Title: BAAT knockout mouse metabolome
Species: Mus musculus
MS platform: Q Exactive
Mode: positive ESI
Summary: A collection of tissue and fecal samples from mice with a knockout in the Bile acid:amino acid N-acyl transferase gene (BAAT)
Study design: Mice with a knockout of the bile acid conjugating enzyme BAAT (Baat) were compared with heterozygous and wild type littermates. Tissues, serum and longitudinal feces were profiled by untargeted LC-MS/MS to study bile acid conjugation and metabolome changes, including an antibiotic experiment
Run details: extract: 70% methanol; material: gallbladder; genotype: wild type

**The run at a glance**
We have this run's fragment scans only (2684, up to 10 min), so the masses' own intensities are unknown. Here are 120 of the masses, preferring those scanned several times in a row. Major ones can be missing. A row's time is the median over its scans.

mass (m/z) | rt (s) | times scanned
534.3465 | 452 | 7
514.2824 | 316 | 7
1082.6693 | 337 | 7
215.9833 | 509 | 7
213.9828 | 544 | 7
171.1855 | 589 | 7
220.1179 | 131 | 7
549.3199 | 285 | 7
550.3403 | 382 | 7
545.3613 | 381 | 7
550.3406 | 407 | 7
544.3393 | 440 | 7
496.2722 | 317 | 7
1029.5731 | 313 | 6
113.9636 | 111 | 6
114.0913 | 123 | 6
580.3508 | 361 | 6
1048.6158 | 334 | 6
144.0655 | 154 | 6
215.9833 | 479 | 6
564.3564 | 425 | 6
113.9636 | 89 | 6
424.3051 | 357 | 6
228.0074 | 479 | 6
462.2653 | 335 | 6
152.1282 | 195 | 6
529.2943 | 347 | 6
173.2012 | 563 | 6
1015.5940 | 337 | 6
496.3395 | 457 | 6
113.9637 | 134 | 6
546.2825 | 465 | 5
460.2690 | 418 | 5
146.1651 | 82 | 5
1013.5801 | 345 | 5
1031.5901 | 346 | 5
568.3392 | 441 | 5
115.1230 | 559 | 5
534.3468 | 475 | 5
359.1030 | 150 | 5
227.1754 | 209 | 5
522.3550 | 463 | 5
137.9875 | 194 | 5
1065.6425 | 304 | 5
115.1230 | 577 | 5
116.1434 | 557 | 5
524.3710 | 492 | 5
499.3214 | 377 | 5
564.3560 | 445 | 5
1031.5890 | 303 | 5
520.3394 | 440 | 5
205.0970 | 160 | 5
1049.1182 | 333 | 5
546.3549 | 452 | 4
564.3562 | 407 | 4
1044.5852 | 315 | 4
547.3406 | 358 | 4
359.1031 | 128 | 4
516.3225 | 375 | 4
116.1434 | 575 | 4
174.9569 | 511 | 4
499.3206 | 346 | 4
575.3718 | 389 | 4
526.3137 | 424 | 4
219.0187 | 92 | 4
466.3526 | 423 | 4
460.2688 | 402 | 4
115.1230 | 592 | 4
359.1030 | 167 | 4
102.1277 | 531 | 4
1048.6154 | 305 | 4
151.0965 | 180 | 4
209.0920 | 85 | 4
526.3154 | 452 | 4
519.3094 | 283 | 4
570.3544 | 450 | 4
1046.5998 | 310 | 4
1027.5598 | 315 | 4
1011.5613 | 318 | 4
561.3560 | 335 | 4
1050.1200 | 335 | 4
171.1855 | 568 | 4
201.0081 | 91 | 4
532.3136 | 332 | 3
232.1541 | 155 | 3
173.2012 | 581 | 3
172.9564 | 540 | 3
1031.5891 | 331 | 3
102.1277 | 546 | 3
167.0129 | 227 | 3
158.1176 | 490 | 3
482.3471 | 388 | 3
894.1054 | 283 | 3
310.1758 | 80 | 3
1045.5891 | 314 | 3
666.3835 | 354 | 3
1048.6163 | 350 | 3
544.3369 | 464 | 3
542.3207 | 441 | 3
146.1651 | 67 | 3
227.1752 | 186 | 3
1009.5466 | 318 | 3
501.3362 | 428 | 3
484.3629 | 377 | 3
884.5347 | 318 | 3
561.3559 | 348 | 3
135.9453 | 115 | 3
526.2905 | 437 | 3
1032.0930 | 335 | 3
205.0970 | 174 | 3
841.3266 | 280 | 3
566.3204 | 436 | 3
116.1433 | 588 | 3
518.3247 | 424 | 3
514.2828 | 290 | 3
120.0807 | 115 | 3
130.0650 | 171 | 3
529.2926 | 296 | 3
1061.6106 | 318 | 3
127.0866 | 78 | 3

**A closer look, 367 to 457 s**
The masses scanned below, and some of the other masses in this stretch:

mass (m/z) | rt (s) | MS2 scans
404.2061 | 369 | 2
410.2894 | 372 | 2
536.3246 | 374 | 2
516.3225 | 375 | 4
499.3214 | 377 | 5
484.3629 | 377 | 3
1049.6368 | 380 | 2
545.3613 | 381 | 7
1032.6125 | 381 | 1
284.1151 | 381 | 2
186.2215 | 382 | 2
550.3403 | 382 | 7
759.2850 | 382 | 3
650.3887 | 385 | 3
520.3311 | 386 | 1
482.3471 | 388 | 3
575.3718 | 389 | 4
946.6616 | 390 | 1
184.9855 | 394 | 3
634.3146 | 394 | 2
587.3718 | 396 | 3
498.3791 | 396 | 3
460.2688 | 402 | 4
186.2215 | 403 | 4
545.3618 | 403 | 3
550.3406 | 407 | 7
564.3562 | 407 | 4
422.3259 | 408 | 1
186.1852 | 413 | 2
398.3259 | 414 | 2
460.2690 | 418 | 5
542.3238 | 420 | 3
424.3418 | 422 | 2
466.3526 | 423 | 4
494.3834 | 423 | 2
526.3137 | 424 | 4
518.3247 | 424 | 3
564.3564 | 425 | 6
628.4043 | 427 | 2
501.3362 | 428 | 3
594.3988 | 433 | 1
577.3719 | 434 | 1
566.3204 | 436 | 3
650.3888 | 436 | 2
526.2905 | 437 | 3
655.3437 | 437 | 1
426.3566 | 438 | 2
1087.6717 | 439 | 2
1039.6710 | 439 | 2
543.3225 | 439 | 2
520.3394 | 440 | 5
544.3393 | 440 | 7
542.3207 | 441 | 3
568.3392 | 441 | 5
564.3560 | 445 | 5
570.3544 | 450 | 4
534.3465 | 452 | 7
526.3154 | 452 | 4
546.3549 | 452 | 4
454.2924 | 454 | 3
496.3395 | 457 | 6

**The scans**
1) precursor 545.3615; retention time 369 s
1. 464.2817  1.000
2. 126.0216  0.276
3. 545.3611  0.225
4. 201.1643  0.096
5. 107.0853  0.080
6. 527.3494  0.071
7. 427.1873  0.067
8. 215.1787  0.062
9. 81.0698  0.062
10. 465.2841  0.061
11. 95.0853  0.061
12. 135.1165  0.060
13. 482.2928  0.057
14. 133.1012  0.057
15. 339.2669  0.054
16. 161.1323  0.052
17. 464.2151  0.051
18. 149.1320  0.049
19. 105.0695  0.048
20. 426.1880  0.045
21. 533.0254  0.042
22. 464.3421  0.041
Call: C28H53N2O6S+; most likely C28H49NO6S as [M+NH4]+. No structure assigned. Class: Steroids and steroid derivatives.
Ranked candidates for C28H49NO6S [M+NH4]+: CCOC1CCC2(C)C(C1)CC(O)C1C2CCC2(C)C(C(C)CCC(=O)NCCS(=O)(=O)O)CCC12: 0.07 | CCOC1CC2CC(O)CCC2(C)C2CCC3(C)C(C(C)CCC(=O)NCCS(=O)(=O)O)CCC3C12: 0.06 | CCOS(=O)(=O)CCNC(=O)CCC(C)C1CCC2C3C(O)CC4CC(O)CCC4(C)C3CCC12C: 0.05 | COC1CCC2(C)C(C1)CC(OC)C1C2CCC2(C)C(C(C)CCC(=O)NCCS(=O)(=O)O)CCC12: 0.03 | none of these: 0.79
Assigned peaks: 81.0698 = C6H9+ | 95.0853 = C7H11+ | 105.0695 = C8H9+ | 107.0853 = C8H11+ | 126.0216 = C2H8NO3S+ | 133.1012 = C10H13+ | 135.1165 = C10H15+ | 149.1320 = C11H17+ | 161.1323 = C12H17+ | 201.1643 = C15H21+ | 215.1787 = C16H23+ | 464.2817 = C26H42NO4S+ | 482.2928 = C26H44NO5S+ | 527.3494 = C28H51N2O5S+ | 545.3611 = C28H53N2O6S+ (precursor)

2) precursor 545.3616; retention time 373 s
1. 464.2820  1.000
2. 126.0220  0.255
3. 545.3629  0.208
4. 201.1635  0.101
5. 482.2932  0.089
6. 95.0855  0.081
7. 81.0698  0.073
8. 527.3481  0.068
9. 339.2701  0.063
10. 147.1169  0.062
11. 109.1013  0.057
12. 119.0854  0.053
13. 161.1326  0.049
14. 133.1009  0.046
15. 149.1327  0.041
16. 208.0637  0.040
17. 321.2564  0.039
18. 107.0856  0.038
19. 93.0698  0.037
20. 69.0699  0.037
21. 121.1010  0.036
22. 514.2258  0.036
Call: C28H53N2O6S+; most likely C28H49NO6S as [M+NH4]+. No structure assigned. Class: Steroids and steroid derivatives.
Ranked candidates for C28H49NO6S [M+NH4]+: CCOC1CCC2(C)C(C1)CC(O)C1C2CCC2(C)C(C(C)CCC(=O)NCCS(=O)(=O)O)CCC12: 0.07 | CCOC1CC2CC(O)CCC2(C)C2CCC3(C)C(C(C)CCC(=O)NCCS(=O)(=O)O)CCC3C12: 0.06 | CCOS(=O)(=O)CCNC(=O)CCC(C)C1CCC2C3C(O)CC4CC(O)CCC4(C)C3CCC12C: 0.05 | COC1CCC2(C)C(C1)CC(OC)C1C2CCC2(C)C(C(C)CCC(=O)NCCS(=O)(=O)O)CCC12: 0.03 | none of these: 0.79
Assigned peaks: 81.0698 = C6H9+ | 95.0855 = C7H11+ | 109.1013 = C8H13+ | 119.0854 = C9H11+ | 126.0220 = C2H8NO3S+ | 133.1009 = C10H13+ | 147.1169 = C11H15+ | 149.1327 = C11H17+ | 161.1326 = C12H17+ | 201.1635 = C15H21+ | 208.0637 = C7H14NO4S+ | 339.2701 = C21H39OS+ | 464.2820 = C26H42NO4S+ | 482.2932 = C26H44NO5S+ | 545.3629 = C28H53N2O6S+ (precursor)

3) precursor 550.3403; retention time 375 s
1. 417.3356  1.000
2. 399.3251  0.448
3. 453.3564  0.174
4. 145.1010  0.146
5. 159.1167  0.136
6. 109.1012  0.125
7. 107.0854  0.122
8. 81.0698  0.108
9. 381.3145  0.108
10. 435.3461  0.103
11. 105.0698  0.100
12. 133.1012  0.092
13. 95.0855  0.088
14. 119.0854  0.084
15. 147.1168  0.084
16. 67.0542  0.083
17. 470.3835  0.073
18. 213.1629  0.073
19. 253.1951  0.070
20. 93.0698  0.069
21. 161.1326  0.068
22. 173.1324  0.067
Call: Composition C27H52NO8S+; not identified further.

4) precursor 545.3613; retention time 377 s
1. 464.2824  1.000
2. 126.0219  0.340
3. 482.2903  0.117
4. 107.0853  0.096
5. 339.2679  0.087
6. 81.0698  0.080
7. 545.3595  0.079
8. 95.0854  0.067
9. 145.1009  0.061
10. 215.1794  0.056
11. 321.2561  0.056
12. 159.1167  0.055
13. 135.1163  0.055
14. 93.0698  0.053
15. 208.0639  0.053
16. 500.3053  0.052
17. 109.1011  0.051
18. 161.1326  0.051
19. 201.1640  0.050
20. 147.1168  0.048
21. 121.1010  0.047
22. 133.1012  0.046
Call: C28H53N2O6S+; most likely C28H49NO6S as [M+NH4]+. No structure assigned. Class: Steroids and steroid derivatives.
Ranked candidates for C28H49NO6S [M+NH4]+: CCOC1CCC2(C)C(C1)CC(O)C1C2CCC2(C)C(C(C)CCC(=O)NCCS(=O)(=O)O)CCC12: 0.07 | CCOC1CC2CC(O)CCC2(C)C2CCC3(C)C(C(C)CCC(=O)NCCS(=O)(=O)O)CCC3C12: 0.06 | CCOS(=O)(=O)CCNC(=O)CCC(C)C1CCC2C3C(O)CC4CC(O)CCC4(C)C3CCC12C: 0.05 | COC1CCC2(C)C(C1)CC(OC)C1C2CCC2(C)C(C(C)CCC(=O)NCCS(=O)(=O)O)CCC12: 0.03 | none of these: 0.79
Assigned peaks: 81.0698 = C6H9+ | 93.0698 = C7H9+ | 95.0854 = C7H11+ | 107.0853 = C8H11+ | 109.1011 = C8H13+ | 121.1010 = C9H13+ | 126.0219 = C2H8NO3S+ | 133.1012 = C10H13+ | 135.1163 = C10H15+ | 145.1009 = C11H13+ | 147.1168 = C11H15+ | 159.1167 = C12H15+ | 161.1326 = C12H17+ | 201.1640 = C15H21+ | 208.0639 = C7H14NO4S+ | 215.1794 = C16H23+ | 321.2561 = C16H37N2O2S+ | 464.2824 = C26H42NO4S+ | 500.3053 = C26H46NO6S+ | 545.3595 = C28H53N2O6S+ (precursor)

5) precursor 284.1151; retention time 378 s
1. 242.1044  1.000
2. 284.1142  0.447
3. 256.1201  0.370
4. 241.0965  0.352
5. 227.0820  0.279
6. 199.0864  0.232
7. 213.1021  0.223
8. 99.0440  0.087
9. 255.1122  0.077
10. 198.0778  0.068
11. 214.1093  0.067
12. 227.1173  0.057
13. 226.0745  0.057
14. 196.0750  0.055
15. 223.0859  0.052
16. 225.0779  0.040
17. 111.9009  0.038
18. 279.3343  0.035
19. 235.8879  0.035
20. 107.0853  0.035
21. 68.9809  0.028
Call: Tentative composition C14H14N5O2+. A better scan would help confirm this.

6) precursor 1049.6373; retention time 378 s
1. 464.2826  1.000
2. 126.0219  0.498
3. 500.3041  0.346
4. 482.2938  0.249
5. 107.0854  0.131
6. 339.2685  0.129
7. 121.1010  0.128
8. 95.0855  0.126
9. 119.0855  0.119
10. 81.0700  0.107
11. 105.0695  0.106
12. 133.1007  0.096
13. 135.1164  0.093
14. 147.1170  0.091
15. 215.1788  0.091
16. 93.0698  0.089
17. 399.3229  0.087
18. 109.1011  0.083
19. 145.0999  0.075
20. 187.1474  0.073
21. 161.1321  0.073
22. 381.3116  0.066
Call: By mass alone: 161.1321 C12H17+, 147.1170 C11H15+, 135.1164 C10H15+, 133.1007 C10H13+, 121.1010 C9H13+, 119.0855 C9H11+, 109.1011 C8H13+, 107.0854 C8H11+, 105.0695 C8H9+, 95.0855 C7H11+, 93.0698 C7H9+, 81.0700 C6H9+. Formula: undetermined. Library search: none.

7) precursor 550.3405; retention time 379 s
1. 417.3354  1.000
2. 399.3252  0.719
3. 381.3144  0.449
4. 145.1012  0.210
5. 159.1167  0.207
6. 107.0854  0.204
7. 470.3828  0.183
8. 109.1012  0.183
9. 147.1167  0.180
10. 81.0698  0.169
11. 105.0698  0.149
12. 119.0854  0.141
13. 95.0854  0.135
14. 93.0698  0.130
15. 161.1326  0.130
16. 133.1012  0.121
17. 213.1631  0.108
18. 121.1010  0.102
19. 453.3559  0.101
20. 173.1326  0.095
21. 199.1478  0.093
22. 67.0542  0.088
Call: Composition C27H52NO8S+; not identified further. Class: Steroids and steroid derivatives.
Assigned peaks: 67.0542 = C5H7+ | 81.0698 = C6H9+ | 93.0698 = C7H9+ | 95.0854 = C7H11+ | 105.0698 = C8H9+ | 107.0854 = C8H11+ | 109.1012 = C8H13+ | 119.0854 = C9H11+ | 121.1010 = C9H13+ | 133.1012 = C10H13+ | 145.1012 = C11H13+ | 147.1167 = C11H15+ | 159.1167 = C12H15+ | 161.1326 = C12H17+ | 173.1326 = C13H17+ | 199.1478 = C15H19+ | 213.1631 = C16H21+ | 453.3559 = C27H49O5+ | 470.3828 = C27H52NO5+

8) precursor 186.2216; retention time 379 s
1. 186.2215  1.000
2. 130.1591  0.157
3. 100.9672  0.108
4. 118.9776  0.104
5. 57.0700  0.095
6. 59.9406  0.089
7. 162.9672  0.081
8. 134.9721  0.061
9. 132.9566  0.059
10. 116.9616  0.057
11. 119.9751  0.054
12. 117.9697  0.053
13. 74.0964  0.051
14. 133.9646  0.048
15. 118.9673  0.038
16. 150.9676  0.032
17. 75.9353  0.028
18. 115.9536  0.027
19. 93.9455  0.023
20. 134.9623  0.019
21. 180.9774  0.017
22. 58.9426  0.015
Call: Composition C12H28N+; not identified further.

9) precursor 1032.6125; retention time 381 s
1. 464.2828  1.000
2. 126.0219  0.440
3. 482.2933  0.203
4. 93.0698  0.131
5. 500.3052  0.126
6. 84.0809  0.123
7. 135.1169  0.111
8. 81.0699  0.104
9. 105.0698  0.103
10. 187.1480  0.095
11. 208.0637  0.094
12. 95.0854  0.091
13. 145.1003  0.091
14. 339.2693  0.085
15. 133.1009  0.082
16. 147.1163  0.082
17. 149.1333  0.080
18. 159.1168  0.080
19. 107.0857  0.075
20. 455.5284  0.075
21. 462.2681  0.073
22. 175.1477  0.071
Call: By mass alone: 159.1168 C12H15+, 147.1163 C11H15+, 145.1003 C11H13+, 135.1169 C10H15+, 133.1009 C10H13+, 107.0857 C8H11+, 105.0698 C8H9+, 95.0854 C7H11+, 93.0698 C7H9+, 84.0809 C5H10N+, 81.0699 C6H9+. Formula: undetermined. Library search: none.

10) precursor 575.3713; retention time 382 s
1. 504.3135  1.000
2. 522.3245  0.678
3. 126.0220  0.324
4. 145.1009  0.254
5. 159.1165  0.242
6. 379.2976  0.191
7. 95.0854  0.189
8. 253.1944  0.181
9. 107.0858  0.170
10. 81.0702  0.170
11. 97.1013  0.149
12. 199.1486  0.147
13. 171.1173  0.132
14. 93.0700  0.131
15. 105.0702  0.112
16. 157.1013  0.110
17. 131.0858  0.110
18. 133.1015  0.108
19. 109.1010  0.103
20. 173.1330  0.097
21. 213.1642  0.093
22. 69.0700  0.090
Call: Tentatively CC(CCCC(C)C1CCC2C3C(O)CC4CC(O)CCC4(C)C3CC(O)C12C)C(=O)NCCS(=O)(=O)O or a related isomer (C29H51NO7S, [M+NH4]+). Class: Steroids and steroid derivatives.
Ranked candidates for C29H51NO7S [M+NH4]+: CC(CCCC(C)C1CCC2C3C(O)CC4CC(O)CCC4(C)C3CC(O)C12C)C(=O)NCCS(=O)(=O)O: 0.27 | CC(CCCC(C)C1CCC2C3C(O)CC4CC(O)CC(O)C4(C)C3CCC12C)C(=O)NCCS(=O)(=O)O: 0.03 | none of these: 0.70
Assigned peaks: 69.0700 = C5H9+ | 81.0702 = C6H9+ | 93.0700 = C7H9+ | 95.0854 = C7H11+ | 97.1013 = C7H13+ | 105.0702 = C8H9+ | 107.0858 = C8H11+ | 109.1010 = C8H13+ | 126.0220 = C2H8NO3S+ | 131.0858 = C10H11+ | 133.1015 = C10H13+ | 145.1009 = C11H13+ | 157.1013 = C12H13+ | 159.1165 = C12H15+ | 171.1173 = C13H15+ | 173.1330 = C13H17+ | 199.1486 = C15H19+ | 213.1642 = C16H21+ | 253.1944 = C19H25+ | 504.3135 = C29H46NO4S+ | 522.3245 = C29H48NO5S+

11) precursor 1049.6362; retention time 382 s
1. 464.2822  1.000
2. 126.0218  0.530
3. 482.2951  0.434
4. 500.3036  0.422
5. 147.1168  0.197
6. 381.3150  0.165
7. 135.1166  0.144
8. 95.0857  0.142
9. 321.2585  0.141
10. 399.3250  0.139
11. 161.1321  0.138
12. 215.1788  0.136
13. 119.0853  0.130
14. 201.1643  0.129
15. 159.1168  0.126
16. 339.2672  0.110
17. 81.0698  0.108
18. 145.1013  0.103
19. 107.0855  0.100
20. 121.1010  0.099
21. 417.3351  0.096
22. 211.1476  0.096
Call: By mass alone: 161.1321 C12H17+, 159.1168 C12H15+, 147.1168 C11H15+, 145.1013 C11H13+, 135.1166 C10H15+, 121.1010 C9H13+, 119.0853 C9H11+, 107.0855 C8H11+, 95.0857 C7H11+, 81.0698 C6H9+. Formula: undetermined. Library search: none.

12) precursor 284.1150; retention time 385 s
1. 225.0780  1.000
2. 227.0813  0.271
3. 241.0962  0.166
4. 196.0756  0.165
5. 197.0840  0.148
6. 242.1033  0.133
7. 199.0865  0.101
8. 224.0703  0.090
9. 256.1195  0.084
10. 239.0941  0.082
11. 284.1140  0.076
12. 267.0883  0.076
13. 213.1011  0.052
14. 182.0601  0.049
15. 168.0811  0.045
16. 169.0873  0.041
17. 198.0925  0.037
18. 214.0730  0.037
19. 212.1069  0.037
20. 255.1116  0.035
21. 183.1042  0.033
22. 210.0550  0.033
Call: C14H14N5O2+; most likely C14H13N5O2 as [M+H]+. No structure assigned.

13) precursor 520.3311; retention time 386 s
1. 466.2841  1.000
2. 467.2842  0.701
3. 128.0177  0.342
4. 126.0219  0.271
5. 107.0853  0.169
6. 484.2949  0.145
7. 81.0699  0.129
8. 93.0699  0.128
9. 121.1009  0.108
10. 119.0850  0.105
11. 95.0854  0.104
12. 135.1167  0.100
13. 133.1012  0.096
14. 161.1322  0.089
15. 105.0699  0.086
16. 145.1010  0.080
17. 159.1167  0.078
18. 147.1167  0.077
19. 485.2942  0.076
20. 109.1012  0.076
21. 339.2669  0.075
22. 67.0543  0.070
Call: By mass alone: 161.1322 C12H17+, 159.1167 C12H15+, 147.1167 C11H15+, 145.1010 C11H13+, 135.1167 C10H15+, 133.1012 C10H13+, 121.1009 C9H13+, 119.0850 C9H11+, 109.1012 C8H13+, 107.0853 C8H11+, 105.0699 C8H9+, 95.0854 C7H11+, 93.0699 C7H9+, 81.0699 C6H9+, 67.0543 C5H7+. Formula: undetermined. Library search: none.

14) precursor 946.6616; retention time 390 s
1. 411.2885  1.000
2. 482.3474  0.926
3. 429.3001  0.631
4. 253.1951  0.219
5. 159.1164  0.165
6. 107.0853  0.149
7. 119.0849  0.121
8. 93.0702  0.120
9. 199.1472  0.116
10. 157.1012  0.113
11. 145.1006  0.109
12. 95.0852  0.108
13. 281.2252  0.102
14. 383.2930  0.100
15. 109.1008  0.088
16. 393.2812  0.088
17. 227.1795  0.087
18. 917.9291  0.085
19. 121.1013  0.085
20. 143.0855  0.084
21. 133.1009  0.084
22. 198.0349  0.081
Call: C54H92NO12+; most likely C27H44O6 as [2M+NH4]+. No structure assigned. Class: Steroids and steroid derivatives. Another ion of the same compound would help confirm this.
Assigned peaks: 93.0702 = C7H9+ | 95.0852 = C7H11+ | 107.0853 = C8H11+ | 109.1008 = C8H13+ | 119.0849 = C9H11+ | 121.1013 = C9H13+ | 133.1009 = C10H13+ | 143.0855 = C11H11+ | 145.1006 = C11H13+ | 157.1012 = C12H13+ | 159.1164 = C12H15+ | 199.1472 = C15H19+ | 227.1795 = C17H23+ | 253.1951 = C19H25+ | 281.2252 = C21H29+ | 383.2930 = C26H39O2+ | 411.2885 = C27H39O3+ | 429.3001 = C27H41O4+ | 482.3474 = C27H48NO6+

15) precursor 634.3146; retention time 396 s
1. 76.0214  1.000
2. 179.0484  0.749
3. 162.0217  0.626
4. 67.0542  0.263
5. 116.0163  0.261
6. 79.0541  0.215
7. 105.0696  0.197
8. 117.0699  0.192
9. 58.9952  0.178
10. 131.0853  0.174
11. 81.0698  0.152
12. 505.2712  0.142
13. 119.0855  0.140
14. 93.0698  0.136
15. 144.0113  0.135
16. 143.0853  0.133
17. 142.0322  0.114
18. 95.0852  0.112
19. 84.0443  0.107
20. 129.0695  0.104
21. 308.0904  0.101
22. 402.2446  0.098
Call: C32H48N3O8S+; most likely C32H47N3O8S as [M+H]+. No structure assigned. Class: Carboxylic acids and derivatives.
Ranked candidates for C32H47N3O8S [M+H]+: CCCCCCC(CCC=CC=CC=CC=CC=CC=CC(=O)O)NC(CCC(=O)NC(CS)C(=O)NCC(=O)O)C(=O)O: 0.07 | CCCCCCCCCC=CC=CC=C(C=CC=CC=CC(=O)O)NC(CCC(=O)NC(CS)C(=O)NCC(=O)O)C(=O)O: 0.06 | CCCCCCC(CCC=CC=CC=CC=CC=CC=CC(=O)O)N(CC(=O)O)C(=O)C(CS)NC(=O)CCC(N)C(=O)O: 0.05 | CCCCCCCCCC=CC=CC=C(C=CC=CC=CC(=O)O)N(CC(=O)O)C(=O)C(CS)NC(=O)CCC(N)C(=O)O: 0.03 | none of these: 0.79
Assigned peaks: 58.9952 = C2H3S+ | 67.0542 = C5H7+ | 76.0214 = C2H6NS+ | 79.0541 = C6H7+ | 81.0698 = C6H9+ | 84.0443 = C4H6NO+ | 93.0698 = C7H9+ | 95.0852 = C7H11+ | 105.0696 = C8H9+ | 116.0163 = C4H6NOS+ | 117.0699 = C9H9+ | 119.0855 = C9H11+ | 129.0695 = C10H9+ | 131.0853 = C10H11+ | 142.0322 = C6H8NOS+ | 143.0853 = C11H11+ | 144.0113 = C5H6NO2S+ | 162.0217 = C5H8NO3S+ | 402.2446 = C24H36NO2S+ | 505.2712 = C27H41N2O5S+

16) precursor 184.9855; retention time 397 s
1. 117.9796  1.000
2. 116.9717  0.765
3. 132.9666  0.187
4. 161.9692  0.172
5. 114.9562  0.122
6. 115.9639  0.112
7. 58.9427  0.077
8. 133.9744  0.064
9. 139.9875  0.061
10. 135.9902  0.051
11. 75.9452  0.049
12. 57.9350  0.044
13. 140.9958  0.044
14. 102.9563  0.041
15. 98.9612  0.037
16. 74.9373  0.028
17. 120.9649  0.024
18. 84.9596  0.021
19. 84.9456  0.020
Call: Reads as inorganic or metal-containing ion.

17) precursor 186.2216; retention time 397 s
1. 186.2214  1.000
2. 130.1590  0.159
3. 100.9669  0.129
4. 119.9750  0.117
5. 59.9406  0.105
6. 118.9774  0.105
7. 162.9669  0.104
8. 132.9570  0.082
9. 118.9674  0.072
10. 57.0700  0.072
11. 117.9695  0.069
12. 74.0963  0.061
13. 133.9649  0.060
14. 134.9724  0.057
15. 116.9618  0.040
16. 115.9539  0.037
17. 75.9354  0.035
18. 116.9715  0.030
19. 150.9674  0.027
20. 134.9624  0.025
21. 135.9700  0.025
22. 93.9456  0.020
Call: Composition C12H28N+; not identified further.

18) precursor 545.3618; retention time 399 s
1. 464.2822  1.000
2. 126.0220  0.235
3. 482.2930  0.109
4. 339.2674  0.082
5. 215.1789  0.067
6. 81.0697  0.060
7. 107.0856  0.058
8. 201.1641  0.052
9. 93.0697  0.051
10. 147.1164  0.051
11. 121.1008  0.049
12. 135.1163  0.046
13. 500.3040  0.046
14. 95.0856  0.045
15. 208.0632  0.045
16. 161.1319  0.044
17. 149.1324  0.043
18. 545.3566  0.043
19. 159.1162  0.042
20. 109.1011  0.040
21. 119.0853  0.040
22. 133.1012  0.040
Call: C28H53N2O6S+; most likely C28H49NO6S as [M+NH4]+. No structure assigned. Class: Steroids and steroid derivatives.
Ranked candidates for C28H49NO6S [M+NH4]+: CCOC1CC2CC(O)CCC2(C)C2CCC3(C)C(C(C)CCC(=O)NCCS(=O)(=O)O)CCC3C12: 0.24 | CCOC1CCC2(C)C(C1)CC(O)C1C2CCC2(C)C(C(C)CCC(=O)NCCS(=O)(=O)O)CCC12: 0.22 | COC1CCC2(C)C(C1)CC(OC)C1C2CCC2(C)C(C(C)CCC(=O)NCCS(=O)(=O)O)CCC12: 0.09 | CC(CCCCC(=O)NCCS(=O)(=O)O)C1CCC2C3C(O)CC4CC(O)CCC4(C)C3CCC12C: 0.04 | none of these: 0.41
Assigned peaks: 81.0697 = C6H9+ | 93.0697 = C7H9+ | 95.0856 = C7H11+ | 107.0856 = C8H11+ | 109.1011 = C8H13+ | 119.0853 = C9H11+ | 121.1008 = C9H13+ | 126.0220 = C2H8NO3S+ | 133.1012 = C10H13+ | 135.1163 = C10H15+ | 147.1164 = C11H15+ | 149.1324 = C11H17+ | 159.1162 = C12H15+ | 161.1319 = C12H17+ | 201.1641 = C15H21+ | 208.0632 = C7H14NO4S+ | 215.1789 = C16H23+ | 464.2822 = C26H42NO4S+ | 482.2930 = C26H44NO5S+ | 500.3040 = C26H46NO6S+ | 545.3566 = C28H53N2O6S+ (precursor)

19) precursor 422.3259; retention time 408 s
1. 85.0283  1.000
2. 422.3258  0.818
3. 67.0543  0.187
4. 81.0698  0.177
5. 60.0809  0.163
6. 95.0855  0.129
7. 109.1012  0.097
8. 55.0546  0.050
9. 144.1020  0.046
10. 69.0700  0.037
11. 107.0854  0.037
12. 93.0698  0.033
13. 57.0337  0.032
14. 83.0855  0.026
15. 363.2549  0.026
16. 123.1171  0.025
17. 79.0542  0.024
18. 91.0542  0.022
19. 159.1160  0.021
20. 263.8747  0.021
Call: Level 3: CAR 18:3 | C25H43NO4 | [M+H]+.
Assigned peaks: 55.0546 = C4H7+ | 60.0809 = C3H10N+ | 67.0543 = C5H7+ | 81.0698 = C6H9+ | 85.0283 = C4H5O2+ | 95.0855 = C7H11+ | 109.1012 = C8H13+ | 144.1020 = C7H14NO2+ | 422.3258 = C25H44NO4+ (precursor)

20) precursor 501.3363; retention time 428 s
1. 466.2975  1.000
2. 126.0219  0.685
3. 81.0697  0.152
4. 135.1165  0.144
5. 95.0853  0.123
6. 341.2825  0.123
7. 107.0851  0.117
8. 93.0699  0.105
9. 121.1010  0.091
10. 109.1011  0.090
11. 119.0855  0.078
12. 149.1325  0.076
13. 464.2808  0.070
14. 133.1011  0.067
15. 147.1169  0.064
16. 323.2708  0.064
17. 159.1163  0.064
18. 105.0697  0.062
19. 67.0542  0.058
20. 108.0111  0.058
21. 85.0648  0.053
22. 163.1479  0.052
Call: Likely Taurolithocholic acid, CC(CCC(=O)NCCS(=O)(=O)O)C1CCC2C3CCC4CC(O)CCC4(C)C3CCC12C or a close isomer (C26H45NO5S, [M+NH4]+). Class: Steroids and steroid derivatives.
Ranked candidates for C26H45NO5S [M+NH4]+: Taurolithocholic acid, CC(CCC(=O)NCCS(=O)(=O)O)C1CCC2C3CCC4CC(O)CCC4(C)C3CCC12C: 0.11 | none of these: 0.89
Assigned peaks: 67.0542 = C5H7+ | 81.0697 = C6H9+ | 85.0648 = C5H9O+ | 93.0699 = C7H9+ | 95.0853 = C7H11+ | 105.0697 = C8H9+ | 107.0851 = C8H11+ | 108.0111 = C2H6NO2S+ | 109.1011 = C8H13+ | 119.0855 = C9H11+ | 121.1010 = C9H13+ | 126.0219 = C2H8NO3S+ | 133.1011 = C10H13+ | 135.1165 = C10H15+ | 147.1169 = C11H15+ | 149.1325 = C11H17+ | 159.1163 = C12H15+ | 163.1479 = C12H19+ | 341.2825 = C24H37O+ | 466.2975 = C26H44NO4S+

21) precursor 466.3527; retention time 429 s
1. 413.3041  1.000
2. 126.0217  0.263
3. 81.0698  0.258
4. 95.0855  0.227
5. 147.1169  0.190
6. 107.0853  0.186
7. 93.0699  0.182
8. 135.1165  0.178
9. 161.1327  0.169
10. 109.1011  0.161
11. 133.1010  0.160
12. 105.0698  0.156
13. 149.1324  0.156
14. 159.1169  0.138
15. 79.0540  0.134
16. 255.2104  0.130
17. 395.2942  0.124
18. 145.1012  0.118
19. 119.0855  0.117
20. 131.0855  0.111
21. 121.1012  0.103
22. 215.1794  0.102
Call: Level 3: related to the [M+NH4]+ ion of a known compound, CCC1C(O)C2C(CC(O)C3(C)C(C(C)CC(C)C(=O)O)CCC23)C2(C)CCC(O)CC12, with -H2 (-2.0157 Da). 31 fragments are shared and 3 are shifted. That gives C27H44O5 ([M+NH4]+). The link is tentative.
Assigned peaks: 79.0540 = C6H7+ | 81.0698 = C6H9+ | 93.0699 = C7H9+ | 95.0855 = C7H11+ | 105.0698 = C8H9+ | 107.0853 = C8H11+ | 109.1011 = C8H13+ | 119.0855 = C9H11+ | 121.1012 = C9H13+ | 131.0855 = C10H11+ | 133.1010 = C10H13+ | 135.1165 = C10H15+ | 145.1012 = C11H13+ | 147.1169 = C11H15+ | 149.1324 = C11H17+ | 159.1169 = C12H15+ | 161.1327 = C12H17+ | 395.2942 = C27H39O2+ | 413.3041 = C27H41O3+

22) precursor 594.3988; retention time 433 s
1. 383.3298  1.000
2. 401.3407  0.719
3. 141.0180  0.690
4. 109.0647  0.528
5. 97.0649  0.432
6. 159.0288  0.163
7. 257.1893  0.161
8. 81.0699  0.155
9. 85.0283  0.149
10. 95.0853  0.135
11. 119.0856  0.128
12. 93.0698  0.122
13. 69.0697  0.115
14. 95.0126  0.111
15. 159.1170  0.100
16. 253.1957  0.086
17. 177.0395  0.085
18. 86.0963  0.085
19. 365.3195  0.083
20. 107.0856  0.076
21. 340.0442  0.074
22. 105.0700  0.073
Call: C33H56NO8+; most likely C33H52O8 as [M+NH4]+. No structure assigned. Class: Steroids and steroid derivatives.
Assigned peaks: 69.0697 = C5H9+ | 81.0699 = C6H9+ | 85.0283 = C4H5O2+ | 93.0698 = C7H9+ | 95.0126 = C5H3O2+ | 95.0853 = C7H11+ | 97.0649 = C6H9O+ | 105.0700 = C8H9+ | 107.0856 = C8H11+ | 109.0647 = C7H9O+ | 119.0856 = C9H11+ | 141.0180 = C6H5O4+ | 159.0288 = C6H7O5+ | 159.1170 = C12H15+ | 177.0395 = C6H9O6+ | 253.1957 = C19H25+ | 257.1893 = C18H25O+ | 365.3195 = C27H41+ | 383.3298 = C27H43O+ | 401.3407 = C27H45O2+

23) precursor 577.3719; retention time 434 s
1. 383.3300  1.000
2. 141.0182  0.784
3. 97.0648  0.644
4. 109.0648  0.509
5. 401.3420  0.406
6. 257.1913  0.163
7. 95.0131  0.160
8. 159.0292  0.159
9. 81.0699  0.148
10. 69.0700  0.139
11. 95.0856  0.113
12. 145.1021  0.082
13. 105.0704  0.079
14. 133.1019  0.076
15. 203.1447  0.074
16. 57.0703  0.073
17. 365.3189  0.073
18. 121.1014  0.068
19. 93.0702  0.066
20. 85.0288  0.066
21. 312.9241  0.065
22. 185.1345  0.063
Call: Comes out with scan 22, and together they fit one molecule, C33H52O8, as [M+NH4]+ there and [M+H]+ here. So this ion is probably C33H53O8+.
Ranked candidates for C33H52O8 [M+H]+: CC(C)CCCC(C)C1C(OC2OC(C(=O)O)C(O)C(O)C2O)CC2C3CCC4=CC(=O)CCC4(C)C3CCC21C (in silico): 0.05 | CC(CCCC(C)C1CCC2C3CCC4=CC(=O)CCC4(C)C3CCC12C)COC1OC(C(=O)O)C(O)C(O)C1O (in silico): 0.03 | CC(C)CCC(OC1OC(C(=O)O)C(O)C(O)C1O)C(C)C1CCC2C3CCC4=CC(=O)CCC4(C)C3CCC12C (in silico): 0.03 | none of these: 0.89
Assigned peaks: 57.0703 = C4H9+ | 69.0700 = C5H9+ | 81.0699 = C6H9+ | 85.0288 = C4H5O2+ | 93.0702 = C7H9+ | 95.0131 = C5H3O2+ | 95.0856 = C7H11+ | 97.0648 = C6H9O+ | 105.0704 = C8H9+ | 109.0648 = C7H9O+ | 121.1014 = C9H13+ | 133.1019 = C10H13+ | 141.0182 = C6H5O4+ | 159.0292 = C6H7O5+ | 365.3189 = C27H41+ | 383.3300 = C27H43O+ | 401.3420 = C27H45O2+

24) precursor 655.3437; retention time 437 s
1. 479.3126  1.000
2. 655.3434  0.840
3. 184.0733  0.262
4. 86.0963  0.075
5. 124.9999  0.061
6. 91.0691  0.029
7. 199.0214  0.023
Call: Tentative composition C35H52NaO10+.
Assigned peaks: 479.3126 = C29H44NaO4+ | 655.3434 = C35H52NaO10+ (precursor)

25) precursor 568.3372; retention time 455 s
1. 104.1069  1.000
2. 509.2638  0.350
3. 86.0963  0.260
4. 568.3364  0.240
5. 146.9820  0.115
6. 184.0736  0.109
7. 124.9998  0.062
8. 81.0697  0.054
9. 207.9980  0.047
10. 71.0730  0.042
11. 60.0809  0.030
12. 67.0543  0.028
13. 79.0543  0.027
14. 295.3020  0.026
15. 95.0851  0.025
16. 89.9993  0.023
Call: Tentatively the lipid LPC 20:3 (C28H52NO7P, [M+Na]+).
Assigned peaks: 81.0697 = C6H9+ | 86.0963 = C5H12N+ | 104.1069 = C5H14NO+ | 146.9820 = C2H5NaO4P+ | 207.9980 = C3H8NNaO6P+ | 509.2638 = C25H43NaO7P+ | 568.3364 = C28H52NNaO7P+ (precursor)

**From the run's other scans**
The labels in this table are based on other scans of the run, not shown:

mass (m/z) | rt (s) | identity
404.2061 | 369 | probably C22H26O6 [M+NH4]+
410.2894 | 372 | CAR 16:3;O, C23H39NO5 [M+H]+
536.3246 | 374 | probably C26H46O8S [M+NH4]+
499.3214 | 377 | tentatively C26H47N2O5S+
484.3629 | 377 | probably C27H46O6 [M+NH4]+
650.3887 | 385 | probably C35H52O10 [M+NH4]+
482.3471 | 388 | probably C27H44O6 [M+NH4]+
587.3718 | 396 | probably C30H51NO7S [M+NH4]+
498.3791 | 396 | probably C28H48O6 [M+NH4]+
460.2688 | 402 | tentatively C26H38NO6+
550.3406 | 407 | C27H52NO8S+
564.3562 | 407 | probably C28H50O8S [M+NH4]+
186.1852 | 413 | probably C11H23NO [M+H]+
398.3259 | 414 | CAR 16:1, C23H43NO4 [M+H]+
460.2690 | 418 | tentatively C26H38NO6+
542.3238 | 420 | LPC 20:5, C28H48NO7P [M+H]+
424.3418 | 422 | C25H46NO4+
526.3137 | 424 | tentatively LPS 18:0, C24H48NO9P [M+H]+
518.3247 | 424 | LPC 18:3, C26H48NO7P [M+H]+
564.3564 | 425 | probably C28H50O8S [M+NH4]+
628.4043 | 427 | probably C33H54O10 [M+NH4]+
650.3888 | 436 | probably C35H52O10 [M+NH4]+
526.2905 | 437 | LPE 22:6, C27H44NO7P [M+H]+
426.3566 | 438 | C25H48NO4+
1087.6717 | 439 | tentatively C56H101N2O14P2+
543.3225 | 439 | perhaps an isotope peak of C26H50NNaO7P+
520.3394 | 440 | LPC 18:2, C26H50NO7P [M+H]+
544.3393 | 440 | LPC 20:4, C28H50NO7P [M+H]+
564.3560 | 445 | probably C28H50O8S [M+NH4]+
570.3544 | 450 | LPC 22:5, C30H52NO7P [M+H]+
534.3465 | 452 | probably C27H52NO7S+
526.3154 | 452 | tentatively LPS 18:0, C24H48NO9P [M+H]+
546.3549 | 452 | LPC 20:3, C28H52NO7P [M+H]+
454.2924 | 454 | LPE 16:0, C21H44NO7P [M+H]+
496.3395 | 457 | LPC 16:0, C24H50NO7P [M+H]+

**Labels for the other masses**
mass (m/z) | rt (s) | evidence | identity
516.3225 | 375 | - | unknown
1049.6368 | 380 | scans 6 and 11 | unknown
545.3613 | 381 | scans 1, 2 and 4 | probably C28H49NO6S [M+NH4]+
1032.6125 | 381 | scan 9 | unknown
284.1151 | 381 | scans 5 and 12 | probably C14H13N5O2 [M+H]+
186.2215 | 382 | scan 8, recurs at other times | probably C12H28N+ (perhaps background, or a peak's tail)
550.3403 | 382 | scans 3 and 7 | probably C27H52NO8S+
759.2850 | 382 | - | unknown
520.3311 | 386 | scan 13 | unknown
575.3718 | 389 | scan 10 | tentatively CC(CCCC(C)C1CCC2C3C(O)CC4CC(O)CCC4(C)C3CC(O)C12C)C(=O)NCCS(=O)(=O)O or an isomer, C29H51NO7S [M+NH4]+
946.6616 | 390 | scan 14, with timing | probably [2M+NH4]+ of the molecule that gives 482.3471 (C27H44O6)
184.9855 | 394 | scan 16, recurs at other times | probably an inorganic or metal-containing ion (perhaps background, or a peak's tail)
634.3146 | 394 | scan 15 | probably C32H47N3O8S [M+H]+
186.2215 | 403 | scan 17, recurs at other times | probably C12H28N+ (perhaps background, or a peak's tail)
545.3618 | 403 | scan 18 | probably C28H49NO6S [M+NH4]+
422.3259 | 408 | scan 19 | CAR 18:3, C25H43NO4 [M+H]+
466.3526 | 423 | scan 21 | probably C27H44O5 [M+NH4]+
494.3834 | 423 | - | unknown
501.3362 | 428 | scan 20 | likely Taurolithocholic acid or an isomer, C26H45NO5S [M+NH4]+
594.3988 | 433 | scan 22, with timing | probably [M+NH4]+ of the molecule that gives 577.3719 (C33H52O8)
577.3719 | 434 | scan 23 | probably C33H52O8 [M+H]+
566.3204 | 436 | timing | probably [M+Na]+ of the molecule that gives 544.3393 (LPC 20:4)
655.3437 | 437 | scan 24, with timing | probably [M+Na]+ of the molecule that gives 650.3888 (C35H52O10)
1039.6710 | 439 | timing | probably [2M+H]+ of the molecule that gives 520.3394 (LPC 18:2)
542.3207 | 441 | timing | probably [M+Na]+ of the molecule that gives 520.3394 (LPC 18:2)
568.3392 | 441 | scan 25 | tentatively LPC 20:3, C28H52NO7P [M+Na]+

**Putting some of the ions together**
- At 388 s, 2 masses probably come from one molecule, C27H44O6: 482.3471 [M+NH4]+ and 946.6616 [2M+NH4]+.
- At 434 s, 2 masses probably come from one molecule, C33H52O8: 577.3719 [M+H]+ and 594.3988 [M+NH4]+.
- At 436 s, 2 masses probably come from one molecule, C35H52O10: 650.3888 [M+NH4]+ and 655.3437 [M+Na]+.
- At 440 s, 3 masses probably come from one molecule, LPC 18:2 (C26H50NO7P): 520.3394 [M+H]+, 542.3207 [M+Na]+ and 1039.6710 [2M+H]+.
- At 440 s, 2 masses probably come from one molecule, LPC 20:4 (C28H50NO7P): 544.3393 [M+H]+ and 566.3204 [M+Na]+.